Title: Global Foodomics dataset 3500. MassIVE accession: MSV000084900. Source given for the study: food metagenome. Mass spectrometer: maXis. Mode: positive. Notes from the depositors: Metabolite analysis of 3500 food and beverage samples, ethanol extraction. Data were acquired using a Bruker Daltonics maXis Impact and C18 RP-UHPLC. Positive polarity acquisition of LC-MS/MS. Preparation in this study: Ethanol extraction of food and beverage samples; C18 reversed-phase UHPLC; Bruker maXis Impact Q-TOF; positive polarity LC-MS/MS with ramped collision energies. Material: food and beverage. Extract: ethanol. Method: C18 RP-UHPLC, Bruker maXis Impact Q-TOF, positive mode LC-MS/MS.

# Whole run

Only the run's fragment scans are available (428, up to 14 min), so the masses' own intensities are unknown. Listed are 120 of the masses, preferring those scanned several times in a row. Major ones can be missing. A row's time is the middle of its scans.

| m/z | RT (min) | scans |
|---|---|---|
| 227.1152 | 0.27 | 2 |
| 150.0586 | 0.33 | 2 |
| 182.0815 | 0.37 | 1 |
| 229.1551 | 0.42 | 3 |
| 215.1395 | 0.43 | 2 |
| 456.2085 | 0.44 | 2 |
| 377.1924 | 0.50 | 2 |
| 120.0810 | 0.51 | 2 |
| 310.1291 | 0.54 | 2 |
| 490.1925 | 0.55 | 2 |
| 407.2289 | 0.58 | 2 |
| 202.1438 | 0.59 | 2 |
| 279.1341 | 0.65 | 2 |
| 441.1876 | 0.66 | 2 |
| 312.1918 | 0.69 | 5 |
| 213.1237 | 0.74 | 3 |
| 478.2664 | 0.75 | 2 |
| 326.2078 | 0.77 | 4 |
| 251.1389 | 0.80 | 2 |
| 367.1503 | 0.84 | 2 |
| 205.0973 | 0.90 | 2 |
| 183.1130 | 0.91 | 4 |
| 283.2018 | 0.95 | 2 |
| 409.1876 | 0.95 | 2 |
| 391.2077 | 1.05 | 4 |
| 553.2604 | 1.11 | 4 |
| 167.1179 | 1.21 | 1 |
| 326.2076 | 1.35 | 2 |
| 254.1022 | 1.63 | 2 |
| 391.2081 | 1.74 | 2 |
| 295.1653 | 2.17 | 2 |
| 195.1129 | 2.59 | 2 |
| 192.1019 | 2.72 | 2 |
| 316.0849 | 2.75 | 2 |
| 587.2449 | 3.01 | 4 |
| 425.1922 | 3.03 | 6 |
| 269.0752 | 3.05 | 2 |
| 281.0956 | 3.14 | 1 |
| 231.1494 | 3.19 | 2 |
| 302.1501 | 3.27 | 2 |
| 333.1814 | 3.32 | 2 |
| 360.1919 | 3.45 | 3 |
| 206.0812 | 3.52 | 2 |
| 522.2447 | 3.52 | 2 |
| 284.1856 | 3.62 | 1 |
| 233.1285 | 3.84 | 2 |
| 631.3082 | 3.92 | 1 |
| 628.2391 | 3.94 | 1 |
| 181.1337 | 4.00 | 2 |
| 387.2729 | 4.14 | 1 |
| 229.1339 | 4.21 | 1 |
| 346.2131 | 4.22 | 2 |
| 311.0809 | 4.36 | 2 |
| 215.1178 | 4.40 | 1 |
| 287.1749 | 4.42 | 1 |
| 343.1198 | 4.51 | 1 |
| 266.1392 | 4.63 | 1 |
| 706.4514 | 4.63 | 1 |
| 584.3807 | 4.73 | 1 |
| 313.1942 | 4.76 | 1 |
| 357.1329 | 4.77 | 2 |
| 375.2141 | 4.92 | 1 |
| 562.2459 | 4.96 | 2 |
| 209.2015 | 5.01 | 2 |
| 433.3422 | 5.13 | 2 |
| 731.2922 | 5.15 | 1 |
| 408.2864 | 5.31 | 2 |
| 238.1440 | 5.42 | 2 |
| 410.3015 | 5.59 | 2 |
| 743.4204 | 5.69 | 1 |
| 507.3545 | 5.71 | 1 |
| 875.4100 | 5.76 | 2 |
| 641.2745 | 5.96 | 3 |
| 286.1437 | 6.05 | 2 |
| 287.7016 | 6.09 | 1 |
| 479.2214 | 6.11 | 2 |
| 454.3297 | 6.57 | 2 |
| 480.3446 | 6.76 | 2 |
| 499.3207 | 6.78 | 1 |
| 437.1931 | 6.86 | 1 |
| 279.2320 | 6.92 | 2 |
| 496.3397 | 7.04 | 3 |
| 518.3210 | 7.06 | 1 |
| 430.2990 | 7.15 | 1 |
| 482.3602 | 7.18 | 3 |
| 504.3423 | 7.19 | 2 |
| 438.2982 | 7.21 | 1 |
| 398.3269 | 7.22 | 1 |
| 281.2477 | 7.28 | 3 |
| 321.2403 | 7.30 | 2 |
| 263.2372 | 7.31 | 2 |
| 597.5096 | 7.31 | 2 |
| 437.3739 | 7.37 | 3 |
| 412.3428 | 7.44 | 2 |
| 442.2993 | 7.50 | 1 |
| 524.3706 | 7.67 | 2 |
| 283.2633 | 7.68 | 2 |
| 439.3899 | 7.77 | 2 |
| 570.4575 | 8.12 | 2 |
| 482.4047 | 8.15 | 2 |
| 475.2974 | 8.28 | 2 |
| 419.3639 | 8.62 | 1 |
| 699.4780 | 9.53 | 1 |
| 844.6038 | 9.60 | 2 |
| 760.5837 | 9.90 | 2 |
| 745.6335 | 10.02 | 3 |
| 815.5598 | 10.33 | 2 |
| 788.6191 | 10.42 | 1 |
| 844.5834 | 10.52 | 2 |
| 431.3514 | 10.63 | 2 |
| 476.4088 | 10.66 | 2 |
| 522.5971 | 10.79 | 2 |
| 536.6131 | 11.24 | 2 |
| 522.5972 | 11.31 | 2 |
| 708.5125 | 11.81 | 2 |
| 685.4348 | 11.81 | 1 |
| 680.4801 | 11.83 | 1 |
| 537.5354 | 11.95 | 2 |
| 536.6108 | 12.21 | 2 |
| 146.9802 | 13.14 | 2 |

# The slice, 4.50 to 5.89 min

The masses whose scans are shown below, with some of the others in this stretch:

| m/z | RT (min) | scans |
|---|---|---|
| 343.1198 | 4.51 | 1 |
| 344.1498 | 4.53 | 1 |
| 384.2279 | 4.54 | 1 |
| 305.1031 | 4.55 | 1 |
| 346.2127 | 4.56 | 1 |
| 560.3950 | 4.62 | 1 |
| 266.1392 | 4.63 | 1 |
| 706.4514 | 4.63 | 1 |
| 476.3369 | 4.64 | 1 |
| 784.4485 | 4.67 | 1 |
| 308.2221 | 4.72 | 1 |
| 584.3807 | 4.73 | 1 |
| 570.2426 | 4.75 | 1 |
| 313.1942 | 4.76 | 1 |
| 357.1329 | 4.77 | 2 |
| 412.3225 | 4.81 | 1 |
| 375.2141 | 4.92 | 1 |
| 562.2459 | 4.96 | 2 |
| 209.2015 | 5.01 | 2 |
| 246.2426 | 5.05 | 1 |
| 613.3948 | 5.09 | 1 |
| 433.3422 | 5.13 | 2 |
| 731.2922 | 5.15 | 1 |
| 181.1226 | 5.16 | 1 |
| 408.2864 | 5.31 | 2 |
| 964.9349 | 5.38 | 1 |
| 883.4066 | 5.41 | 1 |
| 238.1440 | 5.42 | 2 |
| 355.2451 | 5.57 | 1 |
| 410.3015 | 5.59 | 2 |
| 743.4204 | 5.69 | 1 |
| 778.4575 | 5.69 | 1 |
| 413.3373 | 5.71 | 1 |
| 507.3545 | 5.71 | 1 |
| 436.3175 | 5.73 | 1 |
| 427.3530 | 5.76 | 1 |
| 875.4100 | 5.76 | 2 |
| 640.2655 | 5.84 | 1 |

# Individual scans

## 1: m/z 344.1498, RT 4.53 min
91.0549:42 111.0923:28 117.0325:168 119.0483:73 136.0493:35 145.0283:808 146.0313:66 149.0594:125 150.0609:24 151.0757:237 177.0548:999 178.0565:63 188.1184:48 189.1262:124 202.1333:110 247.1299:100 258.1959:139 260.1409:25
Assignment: Ion formula C19H22NO5+; adduct and structure open. (p = 0.95). Class: Cinnamic acids and derivatives. This scan alone may not settle the call.
Peak formulas, by exact mass: 177.0548: C10H9O3+ | 151.0757: C9H11O2+ | 149.0594: C9H9O2+ | 145.0283: C9H5O2+ | 119.0483: C8H7O+ | 91.0549: C7H7+

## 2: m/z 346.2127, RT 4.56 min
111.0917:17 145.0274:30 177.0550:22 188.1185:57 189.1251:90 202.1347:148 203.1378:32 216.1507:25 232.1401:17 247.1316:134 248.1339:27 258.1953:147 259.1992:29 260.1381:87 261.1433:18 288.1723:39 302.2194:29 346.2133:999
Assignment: Ion formula C19H28N3O3+; adduct and structure open. This scan alone may not settle the call.

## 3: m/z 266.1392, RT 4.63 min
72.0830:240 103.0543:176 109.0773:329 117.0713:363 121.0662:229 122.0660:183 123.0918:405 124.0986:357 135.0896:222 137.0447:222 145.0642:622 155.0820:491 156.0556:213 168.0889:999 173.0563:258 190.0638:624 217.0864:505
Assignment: By mass alone: 156.0556 C9H6N3+, 123.0918 C7H11N2+, 103.0543 C8H7+.

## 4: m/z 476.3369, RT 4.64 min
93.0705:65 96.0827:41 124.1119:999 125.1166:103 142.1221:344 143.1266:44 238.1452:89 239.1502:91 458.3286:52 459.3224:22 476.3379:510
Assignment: C28H46NO5+; most likely C28H45NO5 as [M+H]+. No structure assigned. (p = 0.75).
Peak formulas, by exact mass: 476.3379: precursor | 458.3286: C28H44NO4+ | 142.1221: C8H16NO+ | 124.1119: C8H14N+ | 93.0705: C7H9+

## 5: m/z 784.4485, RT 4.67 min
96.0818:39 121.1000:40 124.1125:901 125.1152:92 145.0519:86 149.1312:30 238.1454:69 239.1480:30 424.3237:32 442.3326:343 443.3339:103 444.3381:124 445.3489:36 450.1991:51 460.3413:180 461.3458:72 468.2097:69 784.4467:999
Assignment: Losses from the precursor: C12H20O10 to 460.3413. By mass alone: 124.1125 C8H14N+.

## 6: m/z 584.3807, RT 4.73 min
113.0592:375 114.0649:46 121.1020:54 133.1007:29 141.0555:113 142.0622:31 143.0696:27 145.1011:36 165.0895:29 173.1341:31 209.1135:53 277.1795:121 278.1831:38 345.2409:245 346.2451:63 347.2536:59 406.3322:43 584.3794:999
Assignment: By mass alone: 145.1011 C11H13+, 141.0555 C7H9O3+, 133.1007 C10H13+, 121.1020 C9H13+.

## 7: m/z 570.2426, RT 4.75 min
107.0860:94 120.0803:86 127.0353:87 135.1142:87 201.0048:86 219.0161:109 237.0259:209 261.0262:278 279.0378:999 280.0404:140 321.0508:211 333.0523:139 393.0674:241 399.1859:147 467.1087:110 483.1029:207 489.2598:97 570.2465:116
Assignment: By mass alone: 120.0803 C8H10N+, 107.0860 C8H11+.

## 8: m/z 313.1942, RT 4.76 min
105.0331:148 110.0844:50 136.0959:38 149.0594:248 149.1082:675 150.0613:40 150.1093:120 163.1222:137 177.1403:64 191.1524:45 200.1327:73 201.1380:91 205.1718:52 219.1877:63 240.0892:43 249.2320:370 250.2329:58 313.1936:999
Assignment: Ranked ion formulas (unconfirmed): C16H29N2O2S+, score 0.13.

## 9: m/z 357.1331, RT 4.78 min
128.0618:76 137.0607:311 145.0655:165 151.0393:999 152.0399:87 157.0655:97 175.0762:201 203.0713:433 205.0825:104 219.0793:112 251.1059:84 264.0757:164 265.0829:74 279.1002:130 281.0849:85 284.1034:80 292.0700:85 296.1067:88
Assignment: Ion formula C20H21O6+; adduct and structure open. (p = 1.00).
Peak formulas, by exact mass: 251.1059: C17H15O2+ | 203.0713: C12H11O3+ | 175.0762: C11H11O2+ | 157.0655: C11H9O+ | 151.0393: C8H7O3+ | 145.0655: C10H9O+ | 137.0607: C8H9O2+

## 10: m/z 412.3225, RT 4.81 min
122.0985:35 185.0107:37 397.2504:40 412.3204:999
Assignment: Ion formula probably C27H42NO2+. This scan alone may not settle the call.

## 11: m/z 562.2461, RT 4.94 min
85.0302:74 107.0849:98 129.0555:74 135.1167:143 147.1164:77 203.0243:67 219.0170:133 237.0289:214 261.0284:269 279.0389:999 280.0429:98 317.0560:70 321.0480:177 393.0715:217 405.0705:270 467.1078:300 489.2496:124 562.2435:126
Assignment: By mass alone: 147.1164 C11H15+, 135.1167 C10H15+, 129.0555 C6H9O3+, 107.0849 C8H11+.

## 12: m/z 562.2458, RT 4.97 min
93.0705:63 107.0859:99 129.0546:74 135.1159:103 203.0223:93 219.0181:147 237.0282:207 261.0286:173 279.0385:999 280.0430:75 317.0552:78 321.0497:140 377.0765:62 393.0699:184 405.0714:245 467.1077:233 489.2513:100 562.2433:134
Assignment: By mass alone: 129.0546 C6H9O3+, 107.0859 C8H11+, 93.0705 C7H9+.

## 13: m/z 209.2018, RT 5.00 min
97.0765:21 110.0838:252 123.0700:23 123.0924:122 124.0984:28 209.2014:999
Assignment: C13H25N2+; most likely C13H24N2 as [M+H]+. No structure assigned. (p = 0.89).
Peak formulas, by exact mass: 209.2014: precursor | 123.0924: C7H11N2+ | 97.0765: C5H9N2+

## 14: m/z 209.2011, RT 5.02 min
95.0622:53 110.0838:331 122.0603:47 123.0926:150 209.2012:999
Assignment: C13H25N2+; most likely C13H24N2 as [M+H]+. No structure assigned. (p = 0.90). Class: Azoles.
Peak formulas, by exact mass: 209.2012: precursor | 123.0926: C7H11N2+

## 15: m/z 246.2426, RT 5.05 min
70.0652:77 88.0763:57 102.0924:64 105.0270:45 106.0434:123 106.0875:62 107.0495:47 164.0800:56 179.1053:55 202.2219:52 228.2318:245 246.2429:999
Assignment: C14H32NO2+; most likely C14H31NO2 as [M+H]+. No structure assigned. This scan alone may not settle the call. (p = 0.80).
Peak formulas, by exact mass: 246.2429: precursor | 228.2318: C14H30NO+ | 102.0924: C5H12NO+ | 88.0763: C4H10NO+ | 70.0652: C4H8N+
Structure candidates, most likely first: Myristic acid, CCCCCCCCCCCCCC(=O)O as [M+NH4]+ (0.18) | 2-[decyl(2-hydroxyethyl)amino]ethanol, CCCCCCCCCCN(CCO)CCO as [M+H]+ (0.10) | not listed (0.72)

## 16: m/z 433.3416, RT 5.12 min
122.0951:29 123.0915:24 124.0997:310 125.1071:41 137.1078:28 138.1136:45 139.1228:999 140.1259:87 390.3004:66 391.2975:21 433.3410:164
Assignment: Ranked ion formulas (unconfirmed): C26H45N2O3+, score 0.64. If right, neutral C26H44N2O3, [M+H]+. Under C26H45N2O3+: fragments: 390.3004 C24H40NO3+, 139.1228 C8H15N2+, 125.1071 C7H13N2+.

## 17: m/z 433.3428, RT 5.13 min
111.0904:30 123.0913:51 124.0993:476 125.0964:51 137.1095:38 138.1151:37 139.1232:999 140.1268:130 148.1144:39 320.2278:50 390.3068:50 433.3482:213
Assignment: Ranked ion formulas (unconfirmed): C26H45N2O3+, score 0.81. If right, neutral C26H44N2O3, [M+H]+. Under C26H45N2O3+: peaks explained: 139.1232 C8H15N2+, 125.0964 C8H13O+, 123.0913 C7H11N2+.

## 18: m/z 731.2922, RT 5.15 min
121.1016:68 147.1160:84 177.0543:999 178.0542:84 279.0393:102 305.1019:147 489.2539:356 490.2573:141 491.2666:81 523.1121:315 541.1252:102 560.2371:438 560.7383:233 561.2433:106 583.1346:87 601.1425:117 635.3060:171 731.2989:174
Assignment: By mass alone: 121.1016 C9H13+.

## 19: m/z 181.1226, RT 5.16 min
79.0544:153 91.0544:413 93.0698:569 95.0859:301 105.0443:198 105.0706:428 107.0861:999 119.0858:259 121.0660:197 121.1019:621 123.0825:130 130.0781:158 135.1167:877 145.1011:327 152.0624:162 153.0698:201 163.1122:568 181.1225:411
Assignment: [M+H]+ of C11H16O2, probably Dihydroactinidiolide, CC1(C)CCCC2(C)OC(=O)C=C12. (p = 0.80). Class: Benzofurans.
Peak formulas, by exact mass: 181.1225: precursor | 163.1122: C11H15O+ | 145.1011: C11H13+ | 135.1167: C10H15+ | 130.0781: C10H10+• | 121.1019: C9H13+ | 119.0858: C9H11+ | 107.0861: C8H11+ | 105.0706: C8H9+ | 95.0859: C7H11+ | 93.0698: C7H9+ | 91.0544: C7H7+ | 79.0544: C6H7+
Structure candidates for C11H16O2 [M+H]+, most likely first: Dihydroactinidiolide, CC1(C)CCCC2(C)OC(=O)C=C12 (0.80) | not listed (0.20)

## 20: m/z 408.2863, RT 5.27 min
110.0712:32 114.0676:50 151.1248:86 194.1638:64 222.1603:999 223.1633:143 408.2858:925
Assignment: Ranked ion formulas (unconfirmed): C22H38N3O4+, score 0.10.

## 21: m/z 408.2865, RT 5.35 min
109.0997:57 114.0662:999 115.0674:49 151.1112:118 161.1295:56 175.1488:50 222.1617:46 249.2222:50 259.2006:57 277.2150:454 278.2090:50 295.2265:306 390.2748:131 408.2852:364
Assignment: Losses from the precursor: H2O to 390.2748. Ranked ion formulas (unconfirmed): C22H38N3O4+, score 0.89. If right, neutral C22H37N3O4, [M+H]+. Under C22H38N3O4+: fragment formulas: 390.2748 C22H36N3O3+, 295.2265 C18H31O3+, 278.2090 C12H28N3O4+, 249.2222 C17H29O+, 175.1488 C13H19+, 161.1295 C7H17N2O2+, 151.1112 C10H15O+, 114.0662 C4H8N3O+.

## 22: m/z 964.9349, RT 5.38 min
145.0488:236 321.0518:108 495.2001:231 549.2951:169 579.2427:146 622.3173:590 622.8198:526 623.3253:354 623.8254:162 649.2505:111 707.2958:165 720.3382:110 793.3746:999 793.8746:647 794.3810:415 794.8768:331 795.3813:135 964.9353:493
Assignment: No annotation.

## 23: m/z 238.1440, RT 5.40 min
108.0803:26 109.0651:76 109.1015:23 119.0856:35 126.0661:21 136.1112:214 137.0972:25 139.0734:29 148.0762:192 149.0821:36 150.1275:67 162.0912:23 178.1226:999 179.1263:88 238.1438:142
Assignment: C13H20NO3+; most likely C13H19NO3 as [M+H]+. No structure assigned. (p = 0.85).
Peak formulas, by exact mass: 238.1438: precursor | 178.1226: C11H16NO+ | 150.1275: C10H16N+ | 148.0762: C9H10NO+ | 136.1112: C9H14N+ | 109.0651: C7H9O+

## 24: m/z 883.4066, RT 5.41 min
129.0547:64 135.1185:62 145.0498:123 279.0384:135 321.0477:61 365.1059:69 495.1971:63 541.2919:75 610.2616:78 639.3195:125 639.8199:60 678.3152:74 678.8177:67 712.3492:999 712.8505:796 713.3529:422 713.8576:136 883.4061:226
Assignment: By mass alone: 145.0498 C6H9O4+, 129.0547 C6H9O3+.

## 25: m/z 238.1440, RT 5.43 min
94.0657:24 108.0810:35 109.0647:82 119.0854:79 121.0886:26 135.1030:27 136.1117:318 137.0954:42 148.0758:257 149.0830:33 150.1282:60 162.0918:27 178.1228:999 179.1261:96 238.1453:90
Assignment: C13H20NO3+; most likely C13H19NO3 as [M+H]+. No structure assigned. (p = 0.86).
Peak formulas, by exact mass: 238.1453: precursor | 178.1228: C11H16NO+ | 150.1282: C10H16N+ | 148.0758: C9H10NO+ | 137.0954: C9H13O+ | 136.1117: C9H14N+ | 119.0854: C9H11+ | 109.0647: C7H9O+

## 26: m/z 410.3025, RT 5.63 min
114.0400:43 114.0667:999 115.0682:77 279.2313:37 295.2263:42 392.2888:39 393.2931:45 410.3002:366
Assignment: Ranked ion formulas (unconfirmed): C22H40N3O4+, score 0.63. If right, neutral C22H39N3O4, [M+H]+. Under C22H40N3O4+: fragment formulas: 295.2263 C18H31O3+, 114.0667 C4H8N3O+.

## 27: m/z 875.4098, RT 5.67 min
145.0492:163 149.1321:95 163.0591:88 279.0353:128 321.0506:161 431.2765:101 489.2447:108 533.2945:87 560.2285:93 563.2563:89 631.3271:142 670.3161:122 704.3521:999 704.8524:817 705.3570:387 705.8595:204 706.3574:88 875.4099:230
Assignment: By mass alone: 149.1321 C11H17+.

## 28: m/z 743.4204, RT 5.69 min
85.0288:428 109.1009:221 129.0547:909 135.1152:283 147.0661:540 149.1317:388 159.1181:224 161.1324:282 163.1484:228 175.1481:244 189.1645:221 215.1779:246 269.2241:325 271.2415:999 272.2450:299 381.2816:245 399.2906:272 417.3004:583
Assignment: C38H63O14+; most likely C38H62O14 as [M+H]+. No structure assigned. (p = 0.77). Class: Prenol lipids.
Peak formulas, by exact mass: 417.3004: C26H41O4+ | 399.2906: C26H39O3+ | 271.2415: C20H31+ | 189.1645: C14H21+ | 175.1481: C13H19+ | 163.1484: C12H19+ | 161.1324: C12H17+ | 149.1317: C11H17+ | 147.0661: C6H11O4+ | 129.0547: C6H9O3+ | 109.1009: C8H13+ | 85.0288: C4H5O2+

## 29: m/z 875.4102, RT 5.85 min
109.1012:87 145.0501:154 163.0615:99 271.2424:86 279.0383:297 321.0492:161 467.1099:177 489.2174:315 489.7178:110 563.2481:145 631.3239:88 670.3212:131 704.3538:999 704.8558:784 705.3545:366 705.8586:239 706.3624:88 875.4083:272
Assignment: By mass alone: 109.1012 C8H13+.

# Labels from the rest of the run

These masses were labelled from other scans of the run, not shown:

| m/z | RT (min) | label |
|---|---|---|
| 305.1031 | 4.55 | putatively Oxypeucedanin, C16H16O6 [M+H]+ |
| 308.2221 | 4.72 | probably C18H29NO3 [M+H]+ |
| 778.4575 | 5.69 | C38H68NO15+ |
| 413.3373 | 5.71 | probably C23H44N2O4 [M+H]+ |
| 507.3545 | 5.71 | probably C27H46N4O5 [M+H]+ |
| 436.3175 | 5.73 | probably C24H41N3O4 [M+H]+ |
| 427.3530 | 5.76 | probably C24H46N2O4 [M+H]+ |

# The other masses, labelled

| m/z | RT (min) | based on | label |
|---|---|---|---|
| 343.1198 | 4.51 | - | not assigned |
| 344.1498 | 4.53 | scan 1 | probably C19H22NO5+ |
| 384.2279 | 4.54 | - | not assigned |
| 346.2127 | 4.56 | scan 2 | probably C19H28N3O3+ |
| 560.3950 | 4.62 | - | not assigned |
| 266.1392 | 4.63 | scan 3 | not assigned |
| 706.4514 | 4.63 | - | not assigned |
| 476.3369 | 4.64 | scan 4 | probably C28H45NO5 [M+H]+ |
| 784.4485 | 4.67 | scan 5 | not assigned |
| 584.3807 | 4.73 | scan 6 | not assigned |
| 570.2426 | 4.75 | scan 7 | not assigned |
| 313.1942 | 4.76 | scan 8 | not assigned |
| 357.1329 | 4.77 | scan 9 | C20H21O6+ |
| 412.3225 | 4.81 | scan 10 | tentatively C27H42NO2+ |
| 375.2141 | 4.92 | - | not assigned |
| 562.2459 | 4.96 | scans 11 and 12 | not assigned |
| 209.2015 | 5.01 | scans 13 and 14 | probably C13H24N2 [M+H]+ |
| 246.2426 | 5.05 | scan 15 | probably C14H31NO2 [M+H]+ |
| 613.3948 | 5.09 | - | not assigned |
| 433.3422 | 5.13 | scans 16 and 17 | not assigned |
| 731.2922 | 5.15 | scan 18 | not assigned |
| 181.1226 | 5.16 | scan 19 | likely Dihydroactinidiolide, C11H16O2 [M+H]+ |
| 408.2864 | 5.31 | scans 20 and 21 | not assigned |
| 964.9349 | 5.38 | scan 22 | not assigned |
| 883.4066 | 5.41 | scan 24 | not assigned |
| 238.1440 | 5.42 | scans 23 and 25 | probably C13H19NO3 [M+H]+ |
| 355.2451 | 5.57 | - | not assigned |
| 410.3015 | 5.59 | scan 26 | not assigned |
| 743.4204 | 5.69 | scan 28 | probably C38H62O14 [M+H]+ |
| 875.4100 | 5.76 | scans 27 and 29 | not assigned |
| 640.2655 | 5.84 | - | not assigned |